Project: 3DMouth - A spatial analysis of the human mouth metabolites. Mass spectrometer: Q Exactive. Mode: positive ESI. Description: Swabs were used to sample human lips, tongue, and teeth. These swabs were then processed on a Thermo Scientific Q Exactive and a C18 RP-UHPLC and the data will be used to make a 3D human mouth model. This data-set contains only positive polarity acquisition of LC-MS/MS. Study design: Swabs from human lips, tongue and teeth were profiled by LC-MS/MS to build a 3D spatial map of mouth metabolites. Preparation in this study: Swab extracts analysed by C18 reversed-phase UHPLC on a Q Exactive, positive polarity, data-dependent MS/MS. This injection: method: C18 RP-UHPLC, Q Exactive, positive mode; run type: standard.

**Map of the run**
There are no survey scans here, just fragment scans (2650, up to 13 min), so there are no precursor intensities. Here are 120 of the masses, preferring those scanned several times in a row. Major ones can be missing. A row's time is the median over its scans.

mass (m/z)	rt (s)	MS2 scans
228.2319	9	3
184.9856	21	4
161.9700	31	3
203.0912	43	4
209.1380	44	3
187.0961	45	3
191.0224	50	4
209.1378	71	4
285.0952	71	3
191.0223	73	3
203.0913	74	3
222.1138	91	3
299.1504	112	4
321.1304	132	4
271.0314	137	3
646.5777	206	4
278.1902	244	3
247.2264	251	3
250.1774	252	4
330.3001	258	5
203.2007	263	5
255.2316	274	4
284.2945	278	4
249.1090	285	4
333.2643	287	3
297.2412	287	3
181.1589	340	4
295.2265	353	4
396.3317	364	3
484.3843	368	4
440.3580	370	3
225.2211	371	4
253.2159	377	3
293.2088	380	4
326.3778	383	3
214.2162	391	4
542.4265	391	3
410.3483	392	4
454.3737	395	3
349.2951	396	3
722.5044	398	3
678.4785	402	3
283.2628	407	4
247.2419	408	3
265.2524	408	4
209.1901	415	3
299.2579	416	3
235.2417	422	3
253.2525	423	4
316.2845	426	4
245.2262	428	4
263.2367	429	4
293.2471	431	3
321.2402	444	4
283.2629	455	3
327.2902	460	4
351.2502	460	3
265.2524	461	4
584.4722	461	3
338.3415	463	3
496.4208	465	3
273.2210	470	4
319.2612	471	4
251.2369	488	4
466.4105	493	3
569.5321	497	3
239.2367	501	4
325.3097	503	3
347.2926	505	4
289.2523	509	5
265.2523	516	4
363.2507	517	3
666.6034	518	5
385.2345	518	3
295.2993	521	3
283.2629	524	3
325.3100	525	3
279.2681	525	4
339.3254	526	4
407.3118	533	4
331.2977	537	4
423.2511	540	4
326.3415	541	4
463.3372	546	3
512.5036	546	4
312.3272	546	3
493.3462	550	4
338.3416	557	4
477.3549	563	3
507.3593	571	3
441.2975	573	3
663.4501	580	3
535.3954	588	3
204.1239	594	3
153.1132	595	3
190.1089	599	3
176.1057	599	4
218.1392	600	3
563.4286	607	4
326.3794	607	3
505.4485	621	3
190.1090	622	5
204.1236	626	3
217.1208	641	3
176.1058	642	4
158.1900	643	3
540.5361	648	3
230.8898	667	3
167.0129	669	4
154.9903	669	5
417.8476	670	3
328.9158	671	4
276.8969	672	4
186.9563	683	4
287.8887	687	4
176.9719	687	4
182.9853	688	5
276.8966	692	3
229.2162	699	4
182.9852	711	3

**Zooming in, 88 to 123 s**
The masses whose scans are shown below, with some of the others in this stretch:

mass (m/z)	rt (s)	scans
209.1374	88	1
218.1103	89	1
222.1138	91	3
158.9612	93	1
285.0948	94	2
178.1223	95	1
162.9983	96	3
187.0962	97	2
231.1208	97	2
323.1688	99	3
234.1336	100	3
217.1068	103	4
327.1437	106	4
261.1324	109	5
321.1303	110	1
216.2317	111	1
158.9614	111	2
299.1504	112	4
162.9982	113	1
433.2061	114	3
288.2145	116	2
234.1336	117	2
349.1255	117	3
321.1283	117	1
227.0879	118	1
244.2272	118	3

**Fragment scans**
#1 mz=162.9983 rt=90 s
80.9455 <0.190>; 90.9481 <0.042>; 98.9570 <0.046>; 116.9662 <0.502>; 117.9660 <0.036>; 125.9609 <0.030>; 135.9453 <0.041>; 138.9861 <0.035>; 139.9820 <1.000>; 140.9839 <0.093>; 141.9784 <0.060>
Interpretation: Reads as inorganic or metal-containing ion.

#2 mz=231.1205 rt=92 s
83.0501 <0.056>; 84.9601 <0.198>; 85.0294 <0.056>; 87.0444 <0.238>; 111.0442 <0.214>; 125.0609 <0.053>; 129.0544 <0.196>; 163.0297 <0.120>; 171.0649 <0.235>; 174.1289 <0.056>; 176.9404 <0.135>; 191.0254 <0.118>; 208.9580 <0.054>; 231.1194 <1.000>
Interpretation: Ion formula probably C9H20NaO5+. A better scan would help confirm this.

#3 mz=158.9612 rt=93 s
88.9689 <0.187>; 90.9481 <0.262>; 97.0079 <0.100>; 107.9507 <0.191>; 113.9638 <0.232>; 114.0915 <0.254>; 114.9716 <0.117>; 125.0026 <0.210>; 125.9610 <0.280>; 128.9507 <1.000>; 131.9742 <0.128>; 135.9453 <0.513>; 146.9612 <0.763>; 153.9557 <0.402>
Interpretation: Reads as inorganic or metal-containing ion.

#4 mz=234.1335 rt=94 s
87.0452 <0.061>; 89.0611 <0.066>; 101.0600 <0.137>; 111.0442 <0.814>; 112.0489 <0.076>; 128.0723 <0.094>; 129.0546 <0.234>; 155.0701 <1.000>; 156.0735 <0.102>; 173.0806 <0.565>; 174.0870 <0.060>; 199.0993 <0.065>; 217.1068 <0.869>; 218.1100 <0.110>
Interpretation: Composition C10H20NO5+; not identified further.
Assigned peaks: 101.0600 = C5H9O2+ | 111.0442 = C6H7O2+ | 129.0546 = C6H9O3+ | 155.0701 = C8H11O3+ | 173.0806 = C8H13O4+ | 217.1068 = C10H17O5+

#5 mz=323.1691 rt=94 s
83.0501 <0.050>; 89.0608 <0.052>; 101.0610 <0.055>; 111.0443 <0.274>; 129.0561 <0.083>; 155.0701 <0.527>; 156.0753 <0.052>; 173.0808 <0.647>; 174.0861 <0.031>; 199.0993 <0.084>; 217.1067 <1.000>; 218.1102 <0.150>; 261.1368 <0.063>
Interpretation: Composition C14H27O8+; not identified further.
Assigned peaks: 83.0501 = C5H7O+ | 89.0608 = C4H9O2+ | 111.0443 = C6H7O2+ | 155.0701 = C8H11O3+ | 173.0808 = C8H13O4+ | 217.1067 = C10H17O5+

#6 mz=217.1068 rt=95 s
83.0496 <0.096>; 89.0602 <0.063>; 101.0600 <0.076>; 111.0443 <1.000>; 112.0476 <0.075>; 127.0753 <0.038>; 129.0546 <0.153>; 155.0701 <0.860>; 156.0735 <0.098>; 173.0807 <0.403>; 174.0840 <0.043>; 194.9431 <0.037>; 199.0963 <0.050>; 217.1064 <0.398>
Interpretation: Composition C10H17O5+; not identified further.
Assigned peaks: 83.0496 = C5H7O+ | 89.0602 = C4H9O2+ | 101.0600 = C5H9O2+ | 111.0443 = C6H7O2+ | 129.0546 = C6H9O3+ | 155.0701 = C8H11O3+ | 173.0807 = C8H13O4+ | 199.0963 = C10H15O4+ | 217.1064 = C10H17O5+ precursor

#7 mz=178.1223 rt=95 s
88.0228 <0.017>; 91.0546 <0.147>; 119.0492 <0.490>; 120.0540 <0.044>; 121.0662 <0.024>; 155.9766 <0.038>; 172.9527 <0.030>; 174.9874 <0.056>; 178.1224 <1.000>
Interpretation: Composition C11H16NO+; not identified further.
Assigned peaks: 91.0546 = C7H7+ | 119.0492 = C8H7O+ | 178.1224 = C11H16NO+ precursor

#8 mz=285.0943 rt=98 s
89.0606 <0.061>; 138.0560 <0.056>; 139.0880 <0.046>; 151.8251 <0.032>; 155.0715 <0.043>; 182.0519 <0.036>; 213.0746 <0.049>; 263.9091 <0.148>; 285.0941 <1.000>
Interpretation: Composition C11H18NaO7+; not identified further. This ion alone may not settle the call.

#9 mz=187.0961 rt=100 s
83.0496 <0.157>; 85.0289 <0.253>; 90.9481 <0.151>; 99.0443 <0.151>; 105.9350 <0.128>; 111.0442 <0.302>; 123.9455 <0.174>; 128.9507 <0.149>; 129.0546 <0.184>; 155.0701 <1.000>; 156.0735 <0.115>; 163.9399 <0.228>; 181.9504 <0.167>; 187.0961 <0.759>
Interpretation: Ion formula probably C9H15O4+.
Assigned peaks: 83.0496 = C5H7O+ | 85.0289 = C4H5O2+ | 99.0443 = C5H7O2+ | 111.0442 = C6H7O2+ | 129.0546 = C6H9O3+ | 155.0701 = C8H11O3+ | 187.0961 = C9H15O4+ precursor

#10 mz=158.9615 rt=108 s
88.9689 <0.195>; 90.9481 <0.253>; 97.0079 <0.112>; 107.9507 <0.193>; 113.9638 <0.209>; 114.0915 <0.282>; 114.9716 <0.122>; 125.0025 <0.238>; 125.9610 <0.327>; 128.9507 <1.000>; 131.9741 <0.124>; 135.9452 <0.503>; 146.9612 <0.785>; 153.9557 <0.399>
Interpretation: Reads as salt cluster ion.

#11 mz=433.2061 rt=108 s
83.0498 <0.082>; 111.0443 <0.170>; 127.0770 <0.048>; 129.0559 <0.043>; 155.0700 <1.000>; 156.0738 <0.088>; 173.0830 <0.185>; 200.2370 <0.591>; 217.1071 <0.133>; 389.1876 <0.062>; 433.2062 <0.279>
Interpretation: Tentatively Lactone G (AA-DEG), O=C1CCCCC(=O)OCCOCCO1 (C10H16O5, [2M+H]+). This ion alone may not settle the call.
Assigned peaks: 83.0498 = C5H7O+ | 111.0443 = C6H7O2+ | 155.0700 = C8H11O3+ | 217.1071 = C10H17O5+ | 433.2062 = C20H33O10+ precursor

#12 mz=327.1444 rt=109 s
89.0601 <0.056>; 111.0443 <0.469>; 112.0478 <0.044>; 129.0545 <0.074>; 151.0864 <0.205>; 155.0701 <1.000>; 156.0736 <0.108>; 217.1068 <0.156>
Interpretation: Ion formula probably C16H23O7+.
Assigned peaks: 89.0601 = C4H9O2+ | 111.0443 = C6H7O2+ | 129.0545 = C6H9O3+ | 155.0701 = C8H11O3+ | 217.1068 = C10H17O5+

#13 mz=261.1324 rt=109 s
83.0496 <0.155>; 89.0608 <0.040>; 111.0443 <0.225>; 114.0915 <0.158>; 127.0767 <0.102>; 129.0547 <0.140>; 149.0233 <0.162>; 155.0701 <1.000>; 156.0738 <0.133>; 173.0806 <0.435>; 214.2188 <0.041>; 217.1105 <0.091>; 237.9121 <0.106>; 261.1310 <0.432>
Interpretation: Probably not a sample metabolite as such: magnesium adduct ion, MgC12H19N3O2+.

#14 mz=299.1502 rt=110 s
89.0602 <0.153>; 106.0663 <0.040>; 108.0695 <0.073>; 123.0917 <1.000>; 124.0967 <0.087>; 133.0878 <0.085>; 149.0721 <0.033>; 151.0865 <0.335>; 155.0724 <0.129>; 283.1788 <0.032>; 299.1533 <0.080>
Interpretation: Small ions: 151.0865 C8H11N2O+, 123.0917 C7H11N2+, 89.0602 C4H9O2+. Tentative formulas, best first: C16H19N4O2+ 0.22. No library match.

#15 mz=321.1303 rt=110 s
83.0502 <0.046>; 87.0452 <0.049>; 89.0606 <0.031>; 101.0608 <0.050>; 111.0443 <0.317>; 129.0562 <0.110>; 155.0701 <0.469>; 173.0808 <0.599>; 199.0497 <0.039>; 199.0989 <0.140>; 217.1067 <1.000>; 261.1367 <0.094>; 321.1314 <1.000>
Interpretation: Small ions: 111.0443 C6H7O2+. Tentative formulas, best first: C12H26KO7+ 0.10. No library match.

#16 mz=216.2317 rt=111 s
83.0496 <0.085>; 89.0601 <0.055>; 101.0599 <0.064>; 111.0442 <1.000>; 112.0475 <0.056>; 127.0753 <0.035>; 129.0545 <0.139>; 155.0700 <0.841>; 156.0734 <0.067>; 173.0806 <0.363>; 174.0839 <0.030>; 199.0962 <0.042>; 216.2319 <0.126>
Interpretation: Formula: undetermined. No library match.

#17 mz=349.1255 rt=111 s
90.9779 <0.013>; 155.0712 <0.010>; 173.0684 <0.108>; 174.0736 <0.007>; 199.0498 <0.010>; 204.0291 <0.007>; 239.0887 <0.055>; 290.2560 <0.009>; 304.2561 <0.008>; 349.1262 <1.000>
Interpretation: Small ions: 155.0712 C8H11O3+. Formula: undetermined. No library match.

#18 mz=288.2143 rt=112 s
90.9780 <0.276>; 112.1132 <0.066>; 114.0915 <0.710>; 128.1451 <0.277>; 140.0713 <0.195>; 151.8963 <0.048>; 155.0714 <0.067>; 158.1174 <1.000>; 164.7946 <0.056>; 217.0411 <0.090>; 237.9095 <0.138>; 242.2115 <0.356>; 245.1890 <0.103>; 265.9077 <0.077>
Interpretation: Formula: undetermined. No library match.

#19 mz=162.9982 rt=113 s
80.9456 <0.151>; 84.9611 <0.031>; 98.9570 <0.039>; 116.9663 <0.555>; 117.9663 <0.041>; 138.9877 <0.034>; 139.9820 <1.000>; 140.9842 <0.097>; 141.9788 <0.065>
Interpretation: Reads as inorganic or metal-containing ion.

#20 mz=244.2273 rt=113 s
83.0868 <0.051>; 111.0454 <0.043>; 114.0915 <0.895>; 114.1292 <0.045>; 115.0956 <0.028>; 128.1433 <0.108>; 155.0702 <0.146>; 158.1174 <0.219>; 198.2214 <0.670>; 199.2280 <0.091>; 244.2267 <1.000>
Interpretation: Likely formula C14H29NO2 ([M+H]+, ion C14H30NO2+). A better scan would help confirm this.
Assigned peaks: 114.0915 = C6H12NO+ | 128.1433 = C8H18N+ | 158.1174 = C8H16NO2+ | 198.2214 = C13H28N+ | 244.2267 = C14H30NO2+ precursor

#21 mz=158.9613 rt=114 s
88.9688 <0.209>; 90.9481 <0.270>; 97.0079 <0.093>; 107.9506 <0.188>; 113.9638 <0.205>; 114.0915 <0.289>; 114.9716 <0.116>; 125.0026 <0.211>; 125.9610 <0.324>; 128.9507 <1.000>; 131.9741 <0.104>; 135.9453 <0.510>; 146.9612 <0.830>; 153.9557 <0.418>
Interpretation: Reads as salt cluster ion.

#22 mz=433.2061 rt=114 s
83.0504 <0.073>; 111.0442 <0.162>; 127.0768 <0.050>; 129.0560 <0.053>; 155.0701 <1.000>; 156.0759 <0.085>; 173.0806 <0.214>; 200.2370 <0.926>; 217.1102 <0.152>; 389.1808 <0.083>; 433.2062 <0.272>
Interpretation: Tentatively Lactone G (AA-DEG), O=C1CCCCC(=O)OCCOCCO1 (C10H16O5, [2M+H]+). This ion alone may not settle the call.
Assigned peaks: 111.0442 = C6H7O2+ | 155.0701 = C8H11O3+ | 173.0806 = C8H13O4+ | 389.1808 = C18H29O9+ | 433.2062 = C20H33O10+ precursor

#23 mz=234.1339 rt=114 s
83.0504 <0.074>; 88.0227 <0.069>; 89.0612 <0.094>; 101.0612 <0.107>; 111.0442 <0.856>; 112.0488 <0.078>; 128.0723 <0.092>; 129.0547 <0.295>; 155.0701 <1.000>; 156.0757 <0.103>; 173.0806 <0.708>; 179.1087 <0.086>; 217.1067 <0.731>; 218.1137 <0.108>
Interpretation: Tentatively Lactone G (AA-DEG), O=C1CCCCC(=O)OCCOCCO1 (C10H16O5, [M+NH4]+).
Possible structures for C10H16O5 [M+NH4]+ (probability): Lactone G (AA-DEG), O=C1CCCCC(=O)OCCOCCO1, p=0.58 | not listed, p=0.42
Assigned peaks: 111.0442 = C6H7O2+ | 129.0547 = C6H9O3+ | 155.0701 = C8H11O3+ | 173.0806 = C8H13O4+ | 217.1067 = C10H17O5+

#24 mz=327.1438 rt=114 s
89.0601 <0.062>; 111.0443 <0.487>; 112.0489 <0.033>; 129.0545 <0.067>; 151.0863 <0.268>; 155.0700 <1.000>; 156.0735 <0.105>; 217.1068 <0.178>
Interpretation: Ion formula probably C16H23O7+. This ion alone may not settle the call.
Assigned peaks: 89.0601 = C4H9O2+ | 111.0443 = C6H7O2+ | 129.0545 = C6H9O3+ | 155.0700 = C8H11O3+ | 217.1068 = C10H17O5+

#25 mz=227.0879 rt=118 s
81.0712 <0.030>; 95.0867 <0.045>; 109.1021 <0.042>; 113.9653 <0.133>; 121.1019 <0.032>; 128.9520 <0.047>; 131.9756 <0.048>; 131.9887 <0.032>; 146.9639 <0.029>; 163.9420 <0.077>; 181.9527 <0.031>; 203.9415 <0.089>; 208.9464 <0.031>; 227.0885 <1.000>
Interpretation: Reads as inorganic or metal-containing ion. A better scan would help confirm this.

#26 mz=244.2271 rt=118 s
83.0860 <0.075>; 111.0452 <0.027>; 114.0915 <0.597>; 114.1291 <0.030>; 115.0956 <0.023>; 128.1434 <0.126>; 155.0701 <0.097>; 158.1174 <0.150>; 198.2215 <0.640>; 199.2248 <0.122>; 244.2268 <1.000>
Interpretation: Likely formula C14H29NO2 ([M+H]+, ion C14H30NO2+). Likely class: Carboxylic acids and derivatives. A better scan would help confirm this.
Assigned peaks: 83.0860 = C6H11+ | 114.0915 = C6H12NO+ | 128.1434 = C8H18N+ | 158.1174 = C8H16NO2+ | 198.2215 = C13H28N+ | 244.2268 = C14H30NO2+ precursor

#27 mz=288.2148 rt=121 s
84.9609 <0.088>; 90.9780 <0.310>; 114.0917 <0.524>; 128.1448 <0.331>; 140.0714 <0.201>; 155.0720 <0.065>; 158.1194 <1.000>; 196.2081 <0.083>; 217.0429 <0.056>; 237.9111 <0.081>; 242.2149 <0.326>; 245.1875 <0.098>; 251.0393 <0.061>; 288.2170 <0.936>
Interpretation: Formula: undetermined. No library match.

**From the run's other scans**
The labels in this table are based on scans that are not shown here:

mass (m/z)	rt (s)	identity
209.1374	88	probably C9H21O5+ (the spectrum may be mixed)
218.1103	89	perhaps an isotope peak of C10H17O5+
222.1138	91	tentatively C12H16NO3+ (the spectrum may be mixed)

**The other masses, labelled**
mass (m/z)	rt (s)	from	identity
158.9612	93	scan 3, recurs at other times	probably an inorganic or metal-containing ion (perhaps background, or a peak's tail)
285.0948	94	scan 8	probably C11H18NaO7+
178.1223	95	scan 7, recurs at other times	C11H16NO+ (perhaps background, or a peak's tail)
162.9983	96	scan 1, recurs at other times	probably an inorganic or metal-containing ion (perhaps background, or a peak's tail)
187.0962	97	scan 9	tentatively C9H15O4+
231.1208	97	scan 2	tentatively C9H20NaO5+
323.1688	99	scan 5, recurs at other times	C14H27O8+ (perhaps background, or a peak's tail)
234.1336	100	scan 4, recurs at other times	C10H20NO5+ (perhaps background, or a peak's tail)
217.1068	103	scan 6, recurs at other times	C10H17O5+ (perhaps background, or a peak's tail)
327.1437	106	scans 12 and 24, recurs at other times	tentatively C16H23O7+ (perhaps background, or a peak's tail)
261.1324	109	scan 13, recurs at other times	probably a magnesium adduct ion (perhaps background, or a peak's tail)
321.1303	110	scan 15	unlabelled
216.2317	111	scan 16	unlabelled
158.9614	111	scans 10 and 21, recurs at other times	probably a salt cluster ion (perhaps background, or a peak's tail)
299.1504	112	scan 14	unlabelled
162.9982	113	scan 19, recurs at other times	probably an inorganic or metal-containing ion (perhaps background, or a peak's tail)
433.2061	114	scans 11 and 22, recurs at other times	tentatively Lactone G (AA-DEG), C10H16O5 [2M+H]+, usually a lab contaminant (perhaps background, or a peak's tail)
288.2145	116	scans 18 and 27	unlabelled
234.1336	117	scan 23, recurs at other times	tentatively Lactone G (AA-DEG), C10H16O5 [M+NH4]+, usually a lab contaminant (perhaps background, or a peak's tail)
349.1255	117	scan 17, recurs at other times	unlabelled (perhaps background, or a peak's tail)
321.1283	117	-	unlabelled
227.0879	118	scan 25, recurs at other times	probably an inorganic or metal-containing ion (perhaps background, or a peak's tail)
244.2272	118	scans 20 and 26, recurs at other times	probably C14H29NO2 [M+H]+ (perhaps background, or a peak's tail)